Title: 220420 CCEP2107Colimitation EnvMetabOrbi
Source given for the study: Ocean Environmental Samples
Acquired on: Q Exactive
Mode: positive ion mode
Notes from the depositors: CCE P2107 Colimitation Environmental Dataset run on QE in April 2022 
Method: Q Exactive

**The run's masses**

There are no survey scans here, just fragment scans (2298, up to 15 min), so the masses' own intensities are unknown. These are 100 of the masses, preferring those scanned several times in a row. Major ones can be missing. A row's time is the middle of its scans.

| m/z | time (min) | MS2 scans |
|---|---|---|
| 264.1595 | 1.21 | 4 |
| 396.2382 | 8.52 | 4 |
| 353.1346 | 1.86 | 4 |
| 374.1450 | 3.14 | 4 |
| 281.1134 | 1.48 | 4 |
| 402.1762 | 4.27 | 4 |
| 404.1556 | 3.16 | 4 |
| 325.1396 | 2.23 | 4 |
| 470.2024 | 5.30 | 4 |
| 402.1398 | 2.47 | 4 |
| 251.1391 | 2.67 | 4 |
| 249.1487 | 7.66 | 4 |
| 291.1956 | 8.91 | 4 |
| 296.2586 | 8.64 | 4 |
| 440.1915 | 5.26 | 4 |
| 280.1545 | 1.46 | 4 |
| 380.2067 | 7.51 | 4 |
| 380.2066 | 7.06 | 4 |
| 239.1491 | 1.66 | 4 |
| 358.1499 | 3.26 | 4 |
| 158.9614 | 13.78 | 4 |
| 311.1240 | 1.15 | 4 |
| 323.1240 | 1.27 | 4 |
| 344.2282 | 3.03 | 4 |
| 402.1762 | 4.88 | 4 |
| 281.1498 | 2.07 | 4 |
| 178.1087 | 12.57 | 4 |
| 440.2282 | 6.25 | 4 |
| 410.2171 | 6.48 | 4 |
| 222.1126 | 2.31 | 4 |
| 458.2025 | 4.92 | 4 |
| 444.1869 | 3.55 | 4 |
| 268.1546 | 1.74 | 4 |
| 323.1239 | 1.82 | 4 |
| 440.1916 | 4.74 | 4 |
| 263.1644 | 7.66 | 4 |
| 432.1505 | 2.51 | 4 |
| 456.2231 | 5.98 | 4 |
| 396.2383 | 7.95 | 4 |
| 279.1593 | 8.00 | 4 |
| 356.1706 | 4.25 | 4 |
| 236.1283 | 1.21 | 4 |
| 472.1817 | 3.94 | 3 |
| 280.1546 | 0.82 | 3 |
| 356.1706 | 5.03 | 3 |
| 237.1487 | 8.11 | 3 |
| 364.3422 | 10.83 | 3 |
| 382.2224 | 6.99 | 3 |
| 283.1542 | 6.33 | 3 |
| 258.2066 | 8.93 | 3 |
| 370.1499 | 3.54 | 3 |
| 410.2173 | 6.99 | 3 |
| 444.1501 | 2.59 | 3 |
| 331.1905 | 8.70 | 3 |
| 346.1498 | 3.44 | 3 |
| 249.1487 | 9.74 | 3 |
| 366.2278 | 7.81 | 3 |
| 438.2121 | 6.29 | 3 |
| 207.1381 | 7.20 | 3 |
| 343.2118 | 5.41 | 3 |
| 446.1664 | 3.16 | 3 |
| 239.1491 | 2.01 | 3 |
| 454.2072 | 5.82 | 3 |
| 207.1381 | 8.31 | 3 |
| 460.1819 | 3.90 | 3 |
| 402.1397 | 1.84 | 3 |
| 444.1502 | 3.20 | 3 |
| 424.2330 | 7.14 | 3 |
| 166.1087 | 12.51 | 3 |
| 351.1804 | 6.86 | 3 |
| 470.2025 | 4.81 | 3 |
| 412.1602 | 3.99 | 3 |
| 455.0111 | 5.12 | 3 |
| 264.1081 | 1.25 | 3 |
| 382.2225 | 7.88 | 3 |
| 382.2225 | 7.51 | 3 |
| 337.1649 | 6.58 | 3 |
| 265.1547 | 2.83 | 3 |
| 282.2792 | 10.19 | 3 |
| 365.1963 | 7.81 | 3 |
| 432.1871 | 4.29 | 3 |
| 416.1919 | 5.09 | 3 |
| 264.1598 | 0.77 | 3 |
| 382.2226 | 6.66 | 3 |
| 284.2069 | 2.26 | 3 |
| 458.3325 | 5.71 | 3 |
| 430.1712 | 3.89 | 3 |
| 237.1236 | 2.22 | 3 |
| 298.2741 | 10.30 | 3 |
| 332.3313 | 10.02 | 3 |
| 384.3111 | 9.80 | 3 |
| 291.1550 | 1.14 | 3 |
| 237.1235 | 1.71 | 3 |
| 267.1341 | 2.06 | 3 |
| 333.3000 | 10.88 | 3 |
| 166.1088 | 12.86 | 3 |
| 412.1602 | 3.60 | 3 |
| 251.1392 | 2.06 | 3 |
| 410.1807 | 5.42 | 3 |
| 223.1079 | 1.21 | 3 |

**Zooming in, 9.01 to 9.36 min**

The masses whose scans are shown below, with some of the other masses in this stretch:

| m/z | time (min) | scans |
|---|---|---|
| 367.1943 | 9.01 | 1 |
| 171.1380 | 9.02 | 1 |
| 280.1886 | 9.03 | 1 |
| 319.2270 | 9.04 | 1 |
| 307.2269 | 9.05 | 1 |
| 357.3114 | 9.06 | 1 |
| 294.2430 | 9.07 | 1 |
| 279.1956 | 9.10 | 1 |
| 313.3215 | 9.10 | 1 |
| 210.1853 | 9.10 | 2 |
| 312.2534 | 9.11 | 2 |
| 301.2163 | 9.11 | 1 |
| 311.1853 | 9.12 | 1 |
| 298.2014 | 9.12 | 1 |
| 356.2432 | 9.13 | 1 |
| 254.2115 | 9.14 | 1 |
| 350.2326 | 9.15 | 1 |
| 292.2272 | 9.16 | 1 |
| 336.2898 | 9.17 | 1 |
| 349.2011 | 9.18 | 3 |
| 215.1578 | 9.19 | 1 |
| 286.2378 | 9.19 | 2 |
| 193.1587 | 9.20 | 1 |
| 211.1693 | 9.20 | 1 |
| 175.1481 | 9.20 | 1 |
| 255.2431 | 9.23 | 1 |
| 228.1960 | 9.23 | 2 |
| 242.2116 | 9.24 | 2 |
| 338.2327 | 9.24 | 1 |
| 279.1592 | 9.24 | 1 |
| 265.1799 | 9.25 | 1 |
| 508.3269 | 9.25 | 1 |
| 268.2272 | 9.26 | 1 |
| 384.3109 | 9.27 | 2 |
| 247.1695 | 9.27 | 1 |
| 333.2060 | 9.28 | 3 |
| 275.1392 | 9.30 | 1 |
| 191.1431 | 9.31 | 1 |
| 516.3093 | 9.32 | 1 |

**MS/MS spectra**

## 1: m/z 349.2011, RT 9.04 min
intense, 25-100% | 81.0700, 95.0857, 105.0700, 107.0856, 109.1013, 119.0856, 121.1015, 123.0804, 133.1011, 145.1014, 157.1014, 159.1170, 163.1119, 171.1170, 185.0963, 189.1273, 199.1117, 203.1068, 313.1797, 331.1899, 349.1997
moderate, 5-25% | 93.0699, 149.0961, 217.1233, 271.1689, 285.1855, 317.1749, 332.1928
Peaks explained: 331.1899 C20H27O4+, 203.1068 C13H15O2+, 185.0963 C13H13O+, 157.1014 C12H13+, 119.0856 C9H11+, 107.0856 C8H11+. Composition C20H29O5+; not identified further.

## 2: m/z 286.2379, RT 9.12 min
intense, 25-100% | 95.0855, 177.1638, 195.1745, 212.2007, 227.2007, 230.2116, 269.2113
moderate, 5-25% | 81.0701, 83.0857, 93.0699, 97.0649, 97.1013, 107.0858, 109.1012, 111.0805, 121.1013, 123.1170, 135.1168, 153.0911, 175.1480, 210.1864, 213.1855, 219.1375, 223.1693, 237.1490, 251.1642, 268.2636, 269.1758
Likely formula C16H31NO3 ([M+H]+, ion C16H32NO3+).

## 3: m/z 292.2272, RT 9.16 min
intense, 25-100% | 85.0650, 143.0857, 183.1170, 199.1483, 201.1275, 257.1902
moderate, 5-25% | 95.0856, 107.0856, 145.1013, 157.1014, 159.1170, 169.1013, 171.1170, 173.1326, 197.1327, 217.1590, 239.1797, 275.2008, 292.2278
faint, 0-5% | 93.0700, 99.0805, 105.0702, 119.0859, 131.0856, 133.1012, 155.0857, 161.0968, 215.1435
Neutral losses: H2O + NH3 to 257.1902. Peaks explained: 257.1902 C18H25O+, 199.1483 C15H19+, 157.1014 C12H13+, 143.0857 C11H11+, 95.0856 C7H11+, 85.0650 C5H9O+. Likely formula C18H26O2 ([M+NH4]+, ion C18H30NO2+).

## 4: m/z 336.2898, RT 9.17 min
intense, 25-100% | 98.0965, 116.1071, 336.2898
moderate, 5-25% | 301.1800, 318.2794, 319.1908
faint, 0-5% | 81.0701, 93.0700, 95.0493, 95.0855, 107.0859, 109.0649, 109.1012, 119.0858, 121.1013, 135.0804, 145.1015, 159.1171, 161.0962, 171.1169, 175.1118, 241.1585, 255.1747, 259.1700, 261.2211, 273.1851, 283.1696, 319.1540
Assigned product ions: 116.1071 C6H14NO+, 98.0965 C6H12N+. Likely formula C21H37NO2 ([M+H]+, ion C21H38NO2+).

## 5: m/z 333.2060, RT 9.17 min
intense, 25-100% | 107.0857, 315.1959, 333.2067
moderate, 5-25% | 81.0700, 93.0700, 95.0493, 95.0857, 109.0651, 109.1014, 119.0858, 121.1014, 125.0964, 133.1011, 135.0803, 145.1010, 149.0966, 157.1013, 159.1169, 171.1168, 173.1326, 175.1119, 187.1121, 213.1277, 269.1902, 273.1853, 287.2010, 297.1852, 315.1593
Fragments: 315.1959 C20H27O3+, 159.1169 C12H15+, 107.0857 C8H11+, 93.0700 C7H9+. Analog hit: 12,15-dihydroxy-7-methyl-8-oxabicyclo[11.3.0]hexadeca-2,10-dien-9-one | CC1CCCC=CC2CC(O)CC2C(O)C=CC(=O)O1 | [M+H-H2O]+ | delta +70.0419 | +C4H6O. That gives C20H29O4+. The scaffold is a hypothesis.

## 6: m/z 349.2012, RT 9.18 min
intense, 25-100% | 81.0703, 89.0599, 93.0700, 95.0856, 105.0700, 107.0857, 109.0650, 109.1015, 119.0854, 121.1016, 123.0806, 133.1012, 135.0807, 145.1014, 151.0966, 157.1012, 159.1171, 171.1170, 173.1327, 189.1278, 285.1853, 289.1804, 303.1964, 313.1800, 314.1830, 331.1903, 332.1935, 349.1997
Assigned product ions: 303.1964 C19H27O3+, 151.0966 C6H15O4+, 107.0857 C8H11+. Likely formula C20H28O5 ([M+H]+, ion C20H29O5+).

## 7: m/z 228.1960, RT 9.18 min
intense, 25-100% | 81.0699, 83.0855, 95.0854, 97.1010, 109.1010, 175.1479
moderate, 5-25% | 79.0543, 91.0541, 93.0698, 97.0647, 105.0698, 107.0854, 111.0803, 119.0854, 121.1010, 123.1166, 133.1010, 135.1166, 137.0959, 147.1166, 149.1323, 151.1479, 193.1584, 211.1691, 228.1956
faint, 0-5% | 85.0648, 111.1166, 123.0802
Fragments: 109.1010 C8H13+, 95.0854 C7H11+. Composition C13H26NO2+; not identified further. Class: Fatty Acyls.

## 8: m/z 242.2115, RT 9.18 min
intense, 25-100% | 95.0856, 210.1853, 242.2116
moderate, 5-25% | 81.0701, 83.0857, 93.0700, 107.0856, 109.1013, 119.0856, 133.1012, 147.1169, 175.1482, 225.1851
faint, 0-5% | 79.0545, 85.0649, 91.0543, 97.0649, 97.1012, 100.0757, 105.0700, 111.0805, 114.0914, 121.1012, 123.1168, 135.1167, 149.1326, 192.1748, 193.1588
Peaks explained: 210.1853 C13H24NO+, 95.0856 C7H11+. Composition C14H28NO2+; not identified further.

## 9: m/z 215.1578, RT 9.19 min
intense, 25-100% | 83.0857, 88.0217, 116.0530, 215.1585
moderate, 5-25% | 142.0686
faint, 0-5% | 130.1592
Fragments: 116.0530 C5H10NS+, 83.0857 C6H11+. Likely formula C11H22N2S ([M+H]+, ion C11H23N2S+).

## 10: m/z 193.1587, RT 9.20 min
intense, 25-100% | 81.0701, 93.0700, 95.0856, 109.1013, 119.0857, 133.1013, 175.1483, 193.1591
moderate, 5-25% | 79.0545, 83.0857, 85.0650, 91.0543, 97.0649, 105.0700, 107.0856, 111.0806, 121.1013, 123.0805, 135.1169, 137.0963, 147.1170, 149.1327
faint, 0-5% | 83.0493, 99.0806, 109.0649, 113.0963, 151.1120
Peaks explained: 175.1483 C13H19+, 119.0857 C9H11+, 95.0856 C7H11+. Level 3: related to the [M+H-2H2O]+ ion of 12-Hydroxy lauric acid, O=C(O)CCCCCCCCCCCO, with +C (+12.0000 Da). Ion formula C13H21O+. Treat the relationship as a lead only.

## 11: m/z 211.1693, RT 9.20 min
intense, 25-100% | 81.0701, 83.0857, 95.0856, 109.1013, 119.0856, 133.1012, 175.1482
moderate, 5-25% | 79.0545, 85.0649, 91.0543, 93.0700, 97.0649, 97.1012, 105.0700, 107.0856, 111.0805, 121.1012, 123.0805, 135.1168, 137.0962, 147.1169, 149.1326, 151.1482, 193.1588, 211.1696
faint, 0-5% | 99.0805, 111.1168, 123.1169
Neutral losses: H2O to 193.1588, 2 H2O to 175.1482, C2H4O2 to 151.1482. Peaks explained: 175.1482 C13H19+, 109.1013 C8H13+, 95.0856 C7H11+, 81.0701 C6H9+. Likely the lipid FA 13:1;O (C13H24O3, [M+H-H2O]+).

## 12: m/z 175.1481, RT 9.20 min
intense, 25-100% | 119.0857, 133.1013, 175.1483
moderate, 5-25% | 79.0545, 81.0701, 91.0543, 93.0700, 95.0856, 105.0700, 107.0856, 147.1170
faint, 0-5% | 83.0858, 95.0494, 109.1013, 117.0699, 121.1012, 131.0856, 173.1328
Assigned product ions: 147.1170 C11H15+, 119.0857 C9H11+, 105.0700 C8H9+, 93.0700 C7H9+, 91.0543 C7H7+, 81.0701 C6H9+. Composition C13H19+; not identified further. Possibly formed in the source.

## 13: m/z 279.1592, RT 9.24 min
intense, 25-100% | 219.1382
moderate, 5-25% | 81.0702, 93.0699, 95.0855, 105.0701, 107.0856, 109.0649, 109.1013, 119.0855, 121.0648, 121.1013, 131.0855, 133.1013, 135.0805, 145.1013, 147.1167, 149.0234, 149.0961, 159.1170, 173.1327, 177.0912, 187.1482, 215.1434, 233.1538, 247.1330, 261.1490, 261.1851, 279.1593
Fragments: 261.1490 C16H21O3+, 219.1382 C14H19O2+, 187.1482 C14H19+, 177.0912 C11H13O2+, 149.0234 C8H5O3+, 107.0856 C8H11+. Likely formula C16H22O4 ([M+H]+, ion C16H23O4+).

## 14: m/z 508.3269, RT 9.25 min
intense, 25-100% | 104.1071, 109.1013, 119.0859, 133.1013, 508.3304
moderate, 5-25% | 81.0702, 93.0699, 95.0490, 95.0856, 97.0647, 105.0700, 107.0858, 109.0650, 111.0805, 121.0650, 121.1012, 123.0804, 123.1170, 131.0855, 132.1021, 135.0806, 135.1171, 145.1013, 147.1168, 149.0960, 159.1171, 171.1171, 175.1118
Peaks explained: 119.0859 C9H11+, 109.1013 C8H13+, 104.1071 C5H14NO+, 95.0856 C7H11+. Composition C28H46NO7+; not identified further.

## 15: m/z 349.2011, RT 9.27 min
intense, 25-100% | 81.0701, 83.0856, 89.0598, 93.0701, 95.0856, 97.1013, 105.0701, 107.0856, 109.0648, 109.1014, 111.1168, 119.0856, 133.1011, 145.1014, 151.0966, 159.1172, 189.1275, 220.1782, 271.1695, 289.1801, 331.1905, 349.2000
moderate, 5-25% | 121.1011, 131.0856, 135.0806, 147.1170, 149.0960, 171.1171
Fragments: 289.1801 C18H25O3+, 189.1275 C13H17O+. Composition C20H29O5+; not identified further.

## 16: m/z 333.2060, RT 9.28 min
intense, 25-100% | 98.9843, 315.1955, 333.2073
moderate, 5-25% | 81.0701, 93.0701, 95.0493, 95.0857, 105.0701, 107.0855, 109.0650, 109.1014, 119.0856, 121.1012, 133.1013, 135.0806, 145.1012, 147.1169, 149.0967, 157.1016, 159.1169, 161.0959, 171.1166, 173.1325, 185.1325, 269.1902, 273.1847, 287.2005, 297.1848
Assigned product ions: 315.1955 C20H27O3+, 119.0856 C9H11+, 109.1014 C8H13+, 107.0855 C8H11+, 95.0857 C7H11+, 93.0701 C7H9+. Composition C20H29O4+; not identified further.

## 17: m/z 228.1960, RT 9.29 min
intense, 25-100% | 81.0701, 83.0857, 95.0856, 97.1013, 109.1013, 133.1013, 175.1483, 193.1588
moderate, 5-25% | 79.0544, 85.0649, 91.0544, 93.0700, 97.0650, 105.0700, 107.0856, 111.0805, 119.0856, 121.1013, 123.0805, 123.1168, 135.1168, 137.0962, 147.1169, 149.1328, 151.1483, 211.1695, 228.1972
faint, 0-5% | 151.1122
Fragment formulas: 175.1483 C13H19+, 95.0856 C7H11+. Composition C13H26NO2+; not identified further. Class: Fatty Acyls.

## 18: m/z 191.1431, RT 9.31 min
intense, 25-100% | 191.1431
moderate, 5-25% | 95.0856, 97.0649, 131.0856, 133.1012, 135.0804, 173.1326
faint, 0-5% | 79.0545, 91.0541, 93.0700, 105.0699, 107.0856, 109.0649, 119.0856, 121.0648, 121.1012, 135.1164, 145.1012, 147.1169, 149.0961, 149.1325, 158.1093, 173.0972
Fragments: 173.1326 C13H17+, 131.0856 C10H11+, 97.0649 C6H9O+, 95.0856 C7H11+. Composition C13H19O+; not identified further.

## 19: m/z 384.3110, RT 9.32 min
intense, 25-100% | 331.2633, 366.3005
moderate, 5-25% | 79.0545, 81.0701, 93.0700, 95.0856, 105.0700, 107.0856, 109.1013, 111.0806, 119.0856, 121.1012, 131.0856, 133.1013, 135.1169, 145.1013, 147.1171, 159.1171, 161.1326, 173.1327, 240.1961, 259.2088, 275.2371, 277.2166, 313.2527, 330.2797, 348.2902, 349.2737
Fragment formulas: 366.3005 C22H40NO3+, 348.2902 C22H38NO2+, 331.2633 C22H35O2+. Composition C22H42NO4+; not identified further.

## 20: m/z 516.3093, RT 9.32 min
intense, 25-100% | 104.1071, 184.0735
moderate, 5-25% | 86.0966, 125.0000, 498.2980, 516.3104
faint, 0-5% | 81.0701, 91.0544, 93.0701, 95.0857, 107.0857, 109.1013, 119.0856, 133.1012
Assigned product ions: 184.0735 C5H15NO4P+, 104.1071 C5H14NO+. Level 3: LPC 18:4 | C26H46NO7P | [M+H]+.

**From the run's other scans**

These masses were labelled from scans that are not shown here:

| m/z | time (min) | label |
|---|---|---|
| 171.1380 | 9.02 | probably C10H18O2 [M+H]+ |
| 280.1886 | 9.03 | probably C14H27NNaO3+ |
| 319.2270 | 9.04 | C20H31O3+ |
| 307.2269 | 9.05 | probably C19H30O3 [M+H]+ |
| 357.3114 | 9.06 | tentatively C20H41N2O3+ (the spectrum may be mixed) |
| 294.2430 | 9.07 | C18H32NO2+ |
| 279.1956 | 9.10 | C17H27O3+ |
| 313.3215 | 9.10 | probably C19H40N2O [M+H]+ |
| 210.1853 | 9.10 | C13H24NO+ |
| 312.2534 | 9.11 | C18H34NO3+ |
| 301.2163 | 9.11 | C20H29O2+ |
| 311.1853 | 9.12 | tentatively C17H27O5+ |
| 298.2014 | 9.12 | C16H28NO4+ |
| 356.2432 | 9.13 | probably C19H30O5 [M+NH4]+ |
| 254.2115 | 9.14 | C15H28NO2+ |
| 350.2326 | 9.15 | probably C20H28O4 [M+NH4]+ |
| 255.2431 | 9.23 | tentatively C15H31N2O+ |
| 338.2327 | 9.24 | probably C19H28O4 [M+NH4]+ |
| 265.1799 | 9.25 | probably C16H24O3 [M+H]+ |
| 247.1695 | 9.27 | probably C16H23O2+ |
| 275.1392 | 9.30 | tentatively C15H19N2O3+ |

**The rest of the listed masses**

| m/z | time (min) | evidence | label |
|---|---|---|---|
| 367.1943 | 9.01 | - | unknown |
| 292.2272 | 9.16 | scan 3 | probably C18H26O2 [M+NH4]+ |
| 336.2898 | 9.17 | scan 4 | probably C21H37NO2 [M+H]+ |
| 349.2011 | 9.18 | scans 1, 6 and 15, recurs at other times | probably C20H28O5 [M+H]+ (perhaps background, or a peak's tail) |
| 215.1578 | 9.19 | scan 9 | probably C11H22N2S [M+H]+ |
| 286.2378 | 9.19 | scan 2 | probably C16H31NO3 [M+H]+ |
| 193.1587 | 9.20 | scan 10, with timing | probably [M+H-2H2O]+ of the molecule that gives 211.1693 (likely FA 13:1;O) |
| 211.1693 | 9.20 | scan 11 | likely FA 13:1;O, C13H24O3 [M+H-H2O]+ |
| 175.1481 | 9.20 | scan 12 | C13H19+ |
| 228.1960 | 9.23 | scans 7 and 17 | C13H26NO2+ |
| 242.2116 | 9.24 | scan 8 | C14H28NO2+ |
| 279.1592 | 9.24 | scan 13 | probably C16H22O4 [M+H]+ |
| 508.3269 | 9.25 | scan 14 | C28H46NO7+ |
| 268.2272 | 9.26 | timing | probably [M+H-H2O]+ of the molecule that gives 286.2378 (C16H31NO3) |
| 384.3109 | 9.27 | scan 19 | C22H42NO4+ |
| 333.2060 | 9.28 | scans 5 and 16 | C20H29O4+ |
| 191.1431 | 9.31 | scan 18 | C13H19O+ |
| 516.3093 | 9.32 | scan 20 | LPC 18:4, C26H46NO7P [M+H]+ |

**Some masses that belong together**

- At 9.19 min, 2 masses probably come from one molecule, C16H31NO3: 286.2378 [M+H]+ and 268.2272 [M+H-H2O]+.
- At 9.20 min, 2 masses probably come from one molecule, likely FA 13:1;O (C13H24O3): 211.1693 [M+H-H2O]+ and 193.1587 [M+H-2H2O]+.